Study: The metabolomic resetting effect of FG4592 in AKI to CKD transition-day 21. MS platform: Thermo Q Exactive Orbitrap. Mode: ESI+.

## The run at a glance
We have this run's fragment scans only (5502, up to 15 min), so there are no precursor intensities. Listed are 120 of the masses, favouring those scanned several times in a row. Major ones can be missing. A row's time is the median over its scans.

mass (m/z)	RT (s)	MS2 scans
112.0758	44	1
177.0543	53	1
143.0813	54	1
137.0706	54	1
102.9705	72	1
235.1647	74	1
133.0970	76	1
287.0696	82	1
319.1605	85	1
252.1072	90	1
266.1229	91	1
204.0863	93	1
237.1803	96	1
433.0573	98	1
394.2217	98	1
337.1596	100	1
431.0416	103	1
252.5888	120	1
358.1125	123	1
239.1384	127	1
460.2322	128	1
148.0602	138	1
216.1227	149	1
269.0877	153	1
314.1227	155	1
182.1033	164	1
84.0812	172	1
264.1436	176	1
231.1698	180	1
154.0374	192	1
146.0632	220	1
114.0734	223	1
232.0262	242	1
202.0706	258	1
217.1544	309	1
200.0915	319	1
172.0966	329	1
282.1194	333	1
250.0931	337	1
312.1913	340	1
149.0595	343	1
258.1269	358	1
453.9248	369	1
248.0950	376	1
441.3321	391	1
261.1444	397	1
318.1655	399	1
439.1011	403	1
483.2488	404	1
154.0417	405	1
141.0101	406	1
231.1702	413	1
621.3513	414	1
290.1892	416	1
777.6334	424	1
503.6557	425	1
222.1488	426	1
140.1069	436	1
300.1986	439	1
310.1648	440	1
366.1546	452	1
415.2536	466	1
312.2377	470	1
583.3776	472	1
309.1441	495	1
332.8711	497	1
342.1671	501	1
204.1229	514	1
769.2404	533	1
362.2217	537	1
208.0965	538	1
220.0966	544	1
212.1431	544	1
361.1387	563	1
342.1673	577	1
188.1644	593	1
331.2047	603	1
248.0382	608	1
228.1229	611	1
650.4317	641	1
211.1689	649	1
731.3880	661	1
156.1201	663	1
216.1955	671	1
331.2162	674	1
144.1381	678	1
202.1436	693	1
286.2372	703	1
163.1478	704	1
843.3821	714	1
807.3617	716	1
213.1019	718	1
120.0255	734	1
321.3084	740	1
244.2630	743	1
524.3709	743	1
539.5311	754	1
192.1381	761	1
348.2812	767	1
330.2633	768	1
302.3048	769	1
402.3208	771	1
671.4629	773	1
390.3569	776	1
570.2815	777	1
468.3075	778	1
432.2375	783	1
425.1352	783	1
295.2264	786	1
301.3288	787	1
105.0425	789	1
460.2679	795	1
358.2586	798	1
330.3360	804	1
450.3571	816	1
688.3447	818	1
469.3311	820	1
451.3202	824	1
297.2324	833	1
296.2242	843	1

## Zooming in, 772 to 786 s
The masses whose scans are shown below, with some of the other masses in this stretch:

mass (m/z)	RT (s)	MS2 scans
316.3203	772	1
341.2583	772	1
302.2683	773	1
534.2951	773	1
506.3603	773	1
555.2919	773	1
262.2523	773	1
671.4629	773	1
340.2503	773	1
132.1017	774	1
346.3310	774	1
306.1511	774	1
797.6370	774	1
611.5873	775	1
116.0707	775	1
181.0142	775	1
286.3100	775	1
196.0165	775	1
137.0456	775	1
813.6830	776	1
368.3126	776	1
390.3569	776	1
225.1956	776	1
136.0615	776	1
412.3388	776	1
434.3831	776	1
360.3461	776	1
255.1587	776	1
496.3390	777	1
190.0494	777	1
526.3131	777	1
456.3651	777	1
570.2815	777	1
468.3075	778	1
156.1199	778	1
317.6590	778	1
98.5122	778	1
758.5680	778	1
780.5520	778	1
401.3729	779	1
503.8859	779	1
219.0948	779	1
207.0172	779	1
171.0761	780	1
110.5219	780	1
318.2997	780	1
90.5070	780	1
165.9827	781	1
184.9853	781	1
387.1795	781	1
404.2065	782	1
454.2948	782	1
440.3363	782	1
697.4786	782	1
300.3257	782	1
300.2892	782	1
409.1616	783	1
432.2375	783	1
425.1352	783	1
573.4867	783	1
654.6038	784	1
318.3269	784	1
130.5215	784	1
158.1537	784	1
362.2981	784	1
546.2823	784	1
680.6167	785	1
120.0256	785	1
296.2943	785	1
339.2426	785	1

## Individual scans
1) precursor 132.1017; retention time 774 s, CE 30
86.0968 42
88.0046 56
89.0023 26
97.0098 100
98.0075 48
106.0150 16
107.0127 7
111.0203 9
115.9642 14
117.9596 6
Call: Composition C6H14NO2+; not identified further. Much of the strong signal is not assigned to this ion. The spectrum may be mixed.

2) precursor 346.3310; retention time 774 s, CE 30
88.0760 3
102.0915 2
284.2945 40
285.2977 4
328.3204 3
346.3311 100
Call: Tentatively 2-[2-(2-hydroxyethoxy)ethyl-tetradecylamino]ethanol, CCCCCCCCCCCCCCN(CCO)CCOCCO or a related isomer (C20H43NO3, [M+H]+).
Assigned peaks:
- 346.3311 C20H44NO3+ precursor
- 328.3204 C20H42NO2+ (loss of H2O)
- 284.2945 C18H38NO+ (loss of C2H6O2)
- 102.0915 C5H12NO+
- 88.0760 C4H10NO+

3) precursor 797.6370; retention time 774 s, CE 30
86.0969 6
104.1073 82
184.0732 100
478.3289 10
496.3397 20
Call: By mass alone: 104.1073 C5H14NO+, 86.0969 C5H12N+.

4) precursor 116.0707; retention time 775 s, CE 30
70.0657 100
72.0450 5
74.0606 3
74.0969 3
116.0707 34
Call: Composition C5H10NO2+; not identified further.
Assigned peaks:
- 116.0707 C5H10NO2+ precursor
- 72.0450 C3H6NO+ (loss of C2H4O)
- 70.0657 C4H8N+ (loss of CH2O2)

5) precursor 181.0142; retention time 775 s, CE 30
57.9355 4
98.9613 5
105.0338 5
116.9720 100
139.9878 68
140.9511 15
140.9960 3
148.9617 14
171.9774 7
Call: Reads as inorganic or metal-containing ion.

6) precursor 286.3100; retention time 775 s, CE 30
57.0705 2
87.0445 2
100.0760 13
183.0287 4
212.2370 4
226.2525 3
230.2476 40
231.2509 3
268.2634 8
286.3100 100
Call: Ion formula probably C18H40NO+. The call may need more than this one scan.
Assigned peaks:
- 286.3100 C18H40NO+ precursor
- 230.2476 C14H32NO+ (loss of C4H8)
- 226.2525 C15H32N+ (loss of C3H8O)
- 212.2370 C14H30N+ (loss of C4H10O)
- 57.0705 C4H9+
Possible structures for C18H40NO [M]+ (probability):
- 2-hydroxyethyl-dimethyl-tetradecylazanium, CCCCCCCCCCCCCC[N+](C)(C)CCO, p=35%
- none of these, p=65%

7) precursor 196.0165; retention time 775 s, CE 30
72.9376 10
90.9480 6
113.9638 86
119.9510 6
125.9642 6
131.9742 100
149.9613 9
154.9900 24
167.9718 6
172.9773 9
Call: Reads as inorganic or metal-containing ion.

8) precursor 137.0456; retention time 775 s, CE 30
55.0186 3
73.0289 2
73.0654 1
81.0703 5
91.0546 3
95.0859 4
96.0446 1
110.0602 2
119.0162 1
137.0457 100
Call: Composition C5H5N4O+; not identified further.

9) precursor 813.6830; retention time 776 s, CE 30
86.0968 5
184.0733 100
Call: Lipid: SM 42:2;O2 (C47H93N2O6P, [M+H]+).
Assigned peaks:
- 184.0733 C5H15NO4P+
- 86.0968 C5H12N+

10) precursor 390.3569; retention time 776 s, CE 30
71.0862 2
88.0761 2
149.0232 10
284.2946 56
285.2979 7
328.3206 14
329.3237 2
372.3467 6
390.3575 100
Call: Tentatively CCCCCCCCCCCCCCN(CCOCCO)CCOCCO or a related isomer (C22H47NO4, [M+H]+).
Assigned peaks:
- 390.3575 C22H48NO4+ precursor
- 372.3467 C22H46NO3+ (loss of H2O)
- 328.3206 C20H42NO2+ (loss of C2H6O2)
- 284.2946 C18H38NO+

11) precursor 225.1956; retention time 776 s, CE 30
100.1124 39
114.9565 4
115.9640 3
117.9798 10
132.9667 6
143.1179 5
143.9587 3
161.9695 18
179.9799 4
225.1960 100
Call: [M+H]+ of C13H24N2O; best candidate, uncertain: Dicyclohexylurea, O=C(NC1CCCCC1)NC1CCCCC1.
Assigned peaks:
- 225.1960 C13H25N2O+ precursor
- 143.1179 C7H15N2O+ (loss of C6H10)
- 100.1124 C6H14N+
Possible structures for C13H24N2O [M+H]+ (probability):
- Dicyclohexylurea, O=C(NC1CCCCC1)NC1CCCCC1, p=65%
- none of these, p=35%

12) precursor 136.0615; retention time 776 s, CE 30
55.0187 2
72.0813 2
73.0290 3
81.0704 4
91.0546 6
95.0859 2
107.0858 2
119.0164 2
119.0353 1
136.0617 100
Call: Ion formula probably C5H6N5+.

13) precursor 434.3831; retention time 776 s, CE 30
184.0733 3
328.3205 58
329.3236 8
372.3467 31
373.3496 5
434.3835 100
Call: Composition C24H52NO5+; not identified further.
Assigned peaks:
- 434.3835 C24H52NO5+ precursor
- 372.3467 C22H46NO3+ (loss of C2H6O2)
- 328.3205 C20H42NO2+

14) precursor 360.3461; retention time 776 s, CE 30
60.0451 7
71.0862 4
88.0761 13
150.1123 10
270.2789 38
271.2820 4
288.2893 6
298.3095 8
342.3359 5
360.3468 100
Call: Composition C21H46NO3+; not identified further.
Assigned peaks:
- 360.3468 C21H46NO3+ precursor
- 342.3359 C21H44NO2+ (loss of H2O)
- 288.2893 C17H38NO2+ (loss of C4H8O)
- 270.2789 C17H36NO+ (loss of C4H10O2)
- 150.1123 C6H16NO3+
- 88.0761 C4H10NO+
- 71.0862 C5H11+
- 60.0451 C2H6NO+
Possible structures for C21H45NO3 [M+H]+ (probability):
- CCCCCCCCCCCCCCCN(CCO)CCOCCO (in silico), p=14%
- none of these, p=86%

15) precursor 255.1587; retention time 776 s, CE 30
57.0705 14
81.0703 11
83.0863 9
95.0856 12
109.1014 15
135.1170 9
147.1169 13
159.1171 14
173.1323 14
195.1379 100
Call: C14H23O4+; most likely C14H22O4 as [M+H]+. No structure assigned. A better scan would help confirm this.
Assigned peaks:
- 195.1379 C12H19O2+ (loss of C2H4O2)
- 173.1323 C13H17+
- 159.1171 C12H15+
- 147.1169 C11H15+
- 135.1170 C10H15+
- 109.1014 C8H13+
- 95.0856 C7H11+
- 83.0863 C6H11+
- 81.0703 C6H9+
- 57.0705 C4H9+

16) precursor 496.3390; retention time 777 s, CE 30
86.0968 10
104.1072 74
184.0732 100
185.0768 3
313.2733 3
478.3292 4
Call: [M+H]+ of LPC 16:0, C24H50NO7P (rule-based lipid annotation).
Assigned peaks:
- 478.3292 C24H49NO6P+ (loss of H2O)
- 184.0732 C5H15NO4P+
- 104.1072 C5H14NO+
- 86.0968 C5H12N+

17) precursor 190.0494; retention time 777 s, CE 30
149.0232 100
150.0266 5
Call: Ion formula probably C10H8NO3+.
Assigned peaks:
- 149.0232 C8H5O3+ (loss of C2H3N)

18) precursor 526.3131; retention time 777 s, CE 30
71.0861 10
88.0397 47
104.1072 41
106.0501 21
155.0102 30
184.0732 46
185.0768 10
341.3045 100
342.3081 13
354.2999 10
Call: A weak lead: LPS 18:0, C24H48NO9P, [M+H]+.
Assigned peaks:
- 354.2999 C21H40NO3+
- 341.3045 C21H41O3+
- 184.0732 C5H15NO4P+
- 155.0102 C3H8O5P+
- 106.0501 C3H8NO3+
- 104.1072 C5H14NO+
- 88.0397 C3H6NO2+
- 71.0861 C5H11+

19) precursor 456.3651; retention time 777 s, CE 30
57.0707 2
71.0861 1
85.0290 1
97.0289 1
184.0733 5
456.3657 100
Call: By mass alone: 97.0289 C5H5O2+, 85.0290 C4H5O2+, 71.0861 C5H11+.

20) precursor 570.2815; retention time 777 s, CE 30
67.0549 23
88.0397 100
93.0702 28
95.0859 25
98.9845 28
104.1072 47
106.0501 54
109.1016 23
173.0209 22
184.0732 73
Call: A weak lead: LPS 22:6, C28H44NO9P, [M+H]+.
Assigned peaks:
- 184.0732 C5H15NO4P+
- 173.0209 C3H10O6P+
- 109.1016 C8H13+
- 106.0501 C3H8NO3+
- 104.1072 C5H14NO+
- 98.9845 H4O4P+
- 95.0859 C7H11+
- 93.0702 C7H9+
- 88.0397 C3H6NO2+
- 67.0549 C5H7+

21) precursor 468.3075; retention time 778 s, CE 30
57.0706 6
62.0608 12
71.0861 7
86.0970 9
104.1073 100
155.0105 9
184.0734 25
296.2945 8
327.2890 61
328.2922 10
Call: Composition C22H47NO7P+; not identified further.
Assigned peaks:
- 327.2890 C20H39O3+
- 296.2945 C19H38NO+
- 184.0734 C5H15NO4P+
- 155.0105 C3H8O5P+
- 104.1073 C5H14NO+
- 86.0970 C5H12N+
- 71.0861 C5H11+
- 62.0608 C2H8NO+
- 57.0706 C4H9+

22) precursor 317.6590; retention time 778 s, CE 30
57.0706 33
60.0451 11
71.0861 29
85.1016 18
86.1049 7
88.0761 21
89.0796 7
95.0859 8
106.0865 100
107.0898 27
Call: By mass alone: 106.0865 C4H12NO2+, 95.0859 C7H11+, 88.0761 C4H10NO+, 85.1016 C6H13+, 71.0861 C5H11+, 60.0451 C2H6NO+. The spectrum may be mixed.

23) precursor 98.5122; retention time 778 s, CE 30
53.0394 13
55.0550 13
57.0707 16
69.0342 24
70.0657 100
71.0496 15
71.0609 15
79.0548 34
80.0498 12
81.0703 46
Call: Not annotated.

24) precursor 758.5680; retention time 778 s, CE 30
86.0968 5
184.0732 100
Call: PC 34:2, C42H80NO8P, [M+H]+; phosphatidylcholine by its class-specific fragments.
Assigned peaks:
- 184.0732 C5H15NO4P+
- 86.0968 C5H12N+

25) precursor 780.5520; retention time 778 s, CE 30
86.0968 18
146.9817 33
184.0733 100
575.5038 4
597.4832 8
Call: Composition C42H80NNaO8P+; not identified further. Another ion of the same compound would help confirm this.
Assigned peaks:
- 146.9817 C2H5NaO4P+
- 86.0968 C5H12N+

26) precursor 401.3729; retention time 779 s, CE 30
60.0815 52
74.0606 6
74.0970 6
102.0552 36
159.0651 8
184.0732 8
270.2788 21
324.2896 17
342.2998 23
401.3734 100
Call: Ion formula probably C23H49N2O3+.
Assigned peaks:
- 401.3734 C23H49N2O3+ precursor
- 342.2998 C20H40NO3+ (loss of C3H9N)
- 324.2896 C20H38NO2+
- 270.2788 C17H36NO+
- 102.0552 C4H8NO2+
- 74.0970 C4H12N+
- 74.0606 C3H8NO+
- 60.0815 C3H10N+

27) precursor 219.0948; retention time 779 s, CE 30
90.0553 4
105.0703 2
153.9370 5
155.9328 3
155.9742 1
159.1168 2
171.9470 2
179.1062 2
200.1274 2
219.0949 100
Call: By mass alone: 159.1168 C12H15+, 105.0703 C8H9+, 90.0553 C3H8NO2+.

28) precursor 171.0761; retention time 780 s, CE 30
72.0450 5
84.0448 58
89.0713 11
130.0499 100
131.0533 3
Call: Composition C7H11N2O3+; not identified further.
Assigned peaks:
- 130.0499 C5H8NO3+ (loss of C2H3N)
- 89.0713 C3H9N2O+ (loss of C4H2O2)
- 84.0448 C4H6NO+ (loss of C3H5NO2)
- 72.0450 C3H6NO+ (loss of C4H5NO2)

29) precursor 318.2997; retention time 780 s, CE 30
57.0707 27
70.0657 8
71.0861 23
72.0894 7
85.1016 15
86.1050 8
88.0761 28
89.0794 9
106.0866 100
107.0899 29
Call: Composition C18H40NO3+; not identified further.
Assigned peaks:
- 85.1016 C6H13+
- 71.0861 C5H11+
- 57.0707 C4H9+

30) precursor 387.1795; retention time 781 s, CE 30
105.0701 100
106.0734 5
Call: [M+H]+ of C22H26O6; best candidate, uncertain: Cc1ccc(C2OC3COC(c4ccc(C)cc4)OC3C(C(O)CO)O2)cc1.
Assigned peaks:
- 105.0701 C8H9+
Possible structures for C22H26O6 [M+H]+ (probability):
- Cc1ccc(C2OC3COC(c4ccc(C)cc4)OC3C(C(O)CO)O2)cc1, p=51%
- Cc1ccc(C2OCC(C3OC(c4ccc(C)cc4)OC3C(O)CO)O2)cc1, p=5%
- Cc1ccc(C2OCC(C(O)C(O)C3COC(c4ccc(C)cc4)O3)O2)cc1, p=4%
- none of these, p=40%

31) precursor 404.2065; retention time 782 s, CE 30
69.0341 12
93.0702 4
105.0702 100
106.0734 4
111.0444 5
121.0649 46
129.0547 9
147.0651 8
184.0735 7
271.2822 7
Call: Appears at about the same time as scan 30, and together they fit one molecule, C22H26O6, as [M+H]+ there and [M+NH4]+ here. That would make the ion C22H30NO6+.
Assigned peaks:
- 147.0651 C6H11O4+
- 129.0547 C6H9O3+
- 121.0649 C8H9O+
- 111.0444 C6H7O2+
- 105.0702 C8H9+
- 93.0702 C7H9+
- 69.0341 C4H5O+
Possible structures for C22H26O6 [M+NH4]+ (probability):
- Cc1ccc(C2OC3COC(c4ccc(C)cc4)OC3C(C(O)CO)O2)cc1, p=47%
- Cc1ccc(C2OCC(C(O)C(O)C3COC(c4ccc(C)cc4)O3)O2)cc1, p=9%
- Cc1ccccc1C1OC2COC(c3ccccc3C)OC2C(C(O)CO)O1, p=4%
- Cc1ccc(C2OCC(C3OC(c4ccc(C)cc4)OC3C(O)CO)O2)cc1, p=3%
- none of these, p=37%

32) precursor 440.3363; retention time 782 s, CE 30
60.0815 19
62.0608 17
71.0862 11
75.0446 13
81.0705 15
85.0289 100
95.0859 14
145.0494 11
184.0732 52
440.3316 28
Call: Lipid: CAR 18:2;O (C25H45NO5, [M+H]+).
Assigned peaks:
- 145.0494 C6H9O4+
- 95.0859 C7H11+
- 85.0289 C4H5O2+
- 81.0705 C6H9+
- 75.0446 C3H7O2+
- 71.0862 C5H11+
- 62.0608 C2H8NO+
- 60.0815 C3H10N+

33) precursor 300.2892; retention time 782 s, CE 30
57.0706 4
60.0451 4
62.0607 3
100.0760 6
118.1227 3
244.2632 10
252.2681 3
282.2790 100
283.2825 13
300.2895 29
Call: C18H37NO2, [M+H]+: SPB 18:1;O2 or an isomer (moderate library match).
Assigned peaks:
- 300.2895 C18H38NO2+ precursor
- 282.2790 C18H36NO+ (loss of H2O)
- 252.2681 C17H34N+ (loss of CH4O2)
- 60.0451 C2H6NO+
- 57.0706 C4H9+

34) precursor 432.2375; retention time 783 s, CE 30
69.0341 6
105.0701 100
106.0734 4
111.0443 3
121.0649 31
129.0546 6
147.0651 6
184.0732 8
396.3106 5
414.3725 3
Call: C24H34NO6+; most likely C24H30O6 as [M+NH4]+. No structure assigned.
Assigned peaks:
- 147.0651 C6H11O4+
- 129.0546 C6H9O3+
- 121.0649 C8H9O+
- 105.0701 C8H9+
- 69.0341 C4H5O+

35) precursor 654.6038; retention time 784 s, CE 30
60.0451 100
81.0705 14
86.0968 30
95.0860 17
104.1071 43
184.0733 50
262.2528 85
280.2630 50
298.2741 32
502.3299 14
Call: The ion is best explained as C40H80NO5+.
Assigned peaks:
- 298.2741 C18H36NO2+
- 280.2630 C18H34NO+
- 262.2528 C18H32N+
- 104.1071 C5H14NO+
- 95.0860 C7H11+
- 86.0968 C5H12N+
- 81.0705 C6H9+
- 60.0451 C2H6NO+

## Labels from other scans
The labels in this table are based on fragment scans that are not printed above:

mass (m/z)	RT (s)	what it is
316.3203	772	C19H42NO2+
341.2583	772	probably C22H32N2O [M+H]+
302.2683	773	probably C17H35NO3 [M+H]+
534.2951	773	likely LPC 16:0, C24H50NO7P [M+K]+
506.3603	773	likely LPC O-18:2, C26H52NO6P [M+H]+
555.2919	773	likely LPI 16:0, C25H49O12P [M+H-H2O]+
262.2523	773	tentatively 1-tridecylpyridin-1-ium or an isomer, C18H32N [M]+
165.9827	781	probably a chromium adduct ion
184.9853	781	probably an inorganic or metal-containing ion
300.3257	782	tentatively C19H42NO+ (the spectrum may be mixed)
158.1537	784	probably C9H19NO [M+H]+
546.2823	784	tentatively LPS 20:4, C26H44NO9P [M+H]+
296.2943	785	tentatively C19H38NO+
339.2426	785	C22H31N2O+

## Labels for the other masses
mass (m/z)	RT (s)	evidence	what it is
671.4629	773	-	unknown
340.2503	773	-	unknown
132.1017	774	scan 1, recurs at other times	probably C6H14NO2+ (the spectrum may be mixed) (perhaps background, or a peak's tail)
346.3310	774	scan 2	tentatively 2-[2-(2-hydroxyethoxy)ethyl-tetradecylamino]ethanol or an isomer, C20H43NO3 [M+H]+, usually a lab contaminant
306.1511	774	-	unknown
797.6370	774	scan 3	unknown
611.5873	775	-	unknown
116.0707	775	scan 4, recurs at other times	C5H10NO2+ (perhaps background, or a peak's tail)
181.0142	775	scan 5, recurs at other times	probably an inorganic or metal-containing ion (perhaps background, or a peak's tail)
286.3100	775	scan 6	tentatively C18H40NO+
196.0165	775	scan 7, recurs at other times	probably an inorganic or metal-containing ion (perhaps background, or a peak's tail)
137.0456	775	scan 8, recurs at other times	probably C5H5N4O+ (perhaps background, or a peak's tail)
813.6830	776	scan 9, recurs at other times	SM 42:2;O2, C47H93N2O6P [M+H]+ (perhaps background, or a peak's tail)
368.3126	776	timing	probably [M+Na]+ of the molecule that gives 346.3310 (C20H43NO3), usually a lab contaminant
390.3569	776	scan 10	tentatively CCCCCCCCCCCCCCN(CCOCCO)CCOCCO or an isomer, C22H47NO4 [M+H]+, usually a lab contaminant
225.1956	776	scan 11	tentatively Dicyclohexylurea, C13H24N2O [M+H]+, usually a lab contaminant
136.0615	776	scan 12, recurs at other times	tentatively C5H6N5+ (perhaps background, or a peak's tail)
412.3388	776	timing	probably [M+Na]+ of the molecule that gives 390.3569 (tentatively CCCCCCCCCCCCCCN(CCOCCO)CCOCCO or an isomer), usually a lab contaminant
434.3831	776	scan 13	C24H52NO5+, in a PEG-type series, so probably a contaminant
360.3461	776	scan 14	C21H46NO3+
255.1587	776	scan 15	probably C14H22O4 [M+H]+
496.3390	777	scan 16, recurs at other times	LPC 16:0, C24H50NO7P [M+H]+ (perhaps background, or a peak's tail)
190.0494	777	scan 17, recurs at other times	tentatively C10H8NO3+ (perhaps background, or a peak's tail)
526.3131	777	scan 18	tentatively LPS 18:0, C24H48NO9P [M+H]+
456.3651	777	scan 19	unknown
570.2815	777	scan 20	tentatively LPS 22:6, C28H44NO9P [M+H]+
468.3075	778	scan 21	C22H47NO7P+
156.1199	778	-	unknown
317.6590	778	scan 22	unknown
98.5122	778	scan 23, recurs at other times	unknown (perhaps background, or a peak's tail)
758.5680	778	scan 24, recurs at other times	PC 34:2, C42H80NO8P [M+H]+ (perhaps background, or a peak's tail)
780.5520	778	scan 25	probably C42H80NNaO8P+
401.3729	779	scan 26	tentatively C23H49N2O3+
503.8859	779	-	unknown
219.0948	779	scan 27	unknown
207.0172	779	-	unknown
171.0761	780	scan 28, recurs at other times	C7H11N2O3+ (perhaps background, or a peak's tail)
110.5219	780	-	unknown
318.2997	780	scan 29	C18H40NO3+
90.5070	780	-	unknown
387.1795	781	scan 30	tentatively Cc1ccc(C2OC3COC(c4ccc(C)cc4)OC3C(C(O)CO)O2)cc1, C22H26O6 [M+H]+
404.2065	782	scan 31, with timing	probably [M+NH4]+ of the molecule that gives 387.1795 (C22H26O6)
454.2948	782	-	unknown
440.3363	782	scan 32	CAR 18:2;O, C25H45NO5 [M+H]+
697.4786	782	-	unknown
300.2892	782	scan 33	tentatively SPB 18:1;O2 or an isomer, C18H37NO2 [M+H]+
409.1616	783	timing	probably [M+Na]+ of the molecule that gives 387.1795 (C22H26O6)
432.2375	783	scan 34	probably C24H30O6 [M+NH4]+
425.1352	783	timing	probably [M+K]+ of the molecule that gives 387.1795 (C22H26O6)
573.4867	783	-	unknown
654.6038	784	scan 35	C40H80NO5+
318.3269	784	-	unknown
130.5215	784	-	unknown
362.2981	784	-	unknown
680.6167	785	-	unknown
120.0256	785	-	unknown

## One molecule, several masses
- At 774 s, 2 masses probably come from one molecule, tentatively 2-[2-(2-hydroxyethoxy)ethyl-tetradecylamino]ethanol or an isomer (C20H43NO3), usually a lab contaminant: 346.3310 [M+H]+ and 368.3126 [M+Na]+.
- At 776 s, 2 masses probably come from one molecule, tentatively CCCCCCCCCCCCCCN(CCOCCO)CCOCCO or an isomer (C22H47NO4), usually a lab contaminant: 390.3569 [M+H]+ and 412.3388 [M+Na]+.
- At 781 s, 4 masses probably come from one molecule, tentatively Cc1ccc(C2OC3COC(c4ccc(C)cc4)OC3C(C(O)CO)O2)cc1 (C22H26O6): 387.1795 [M+H]+, 409.1616 [M+Na]+, 404.2065 [M+NH4]+ and 425.1352 [M+K]+.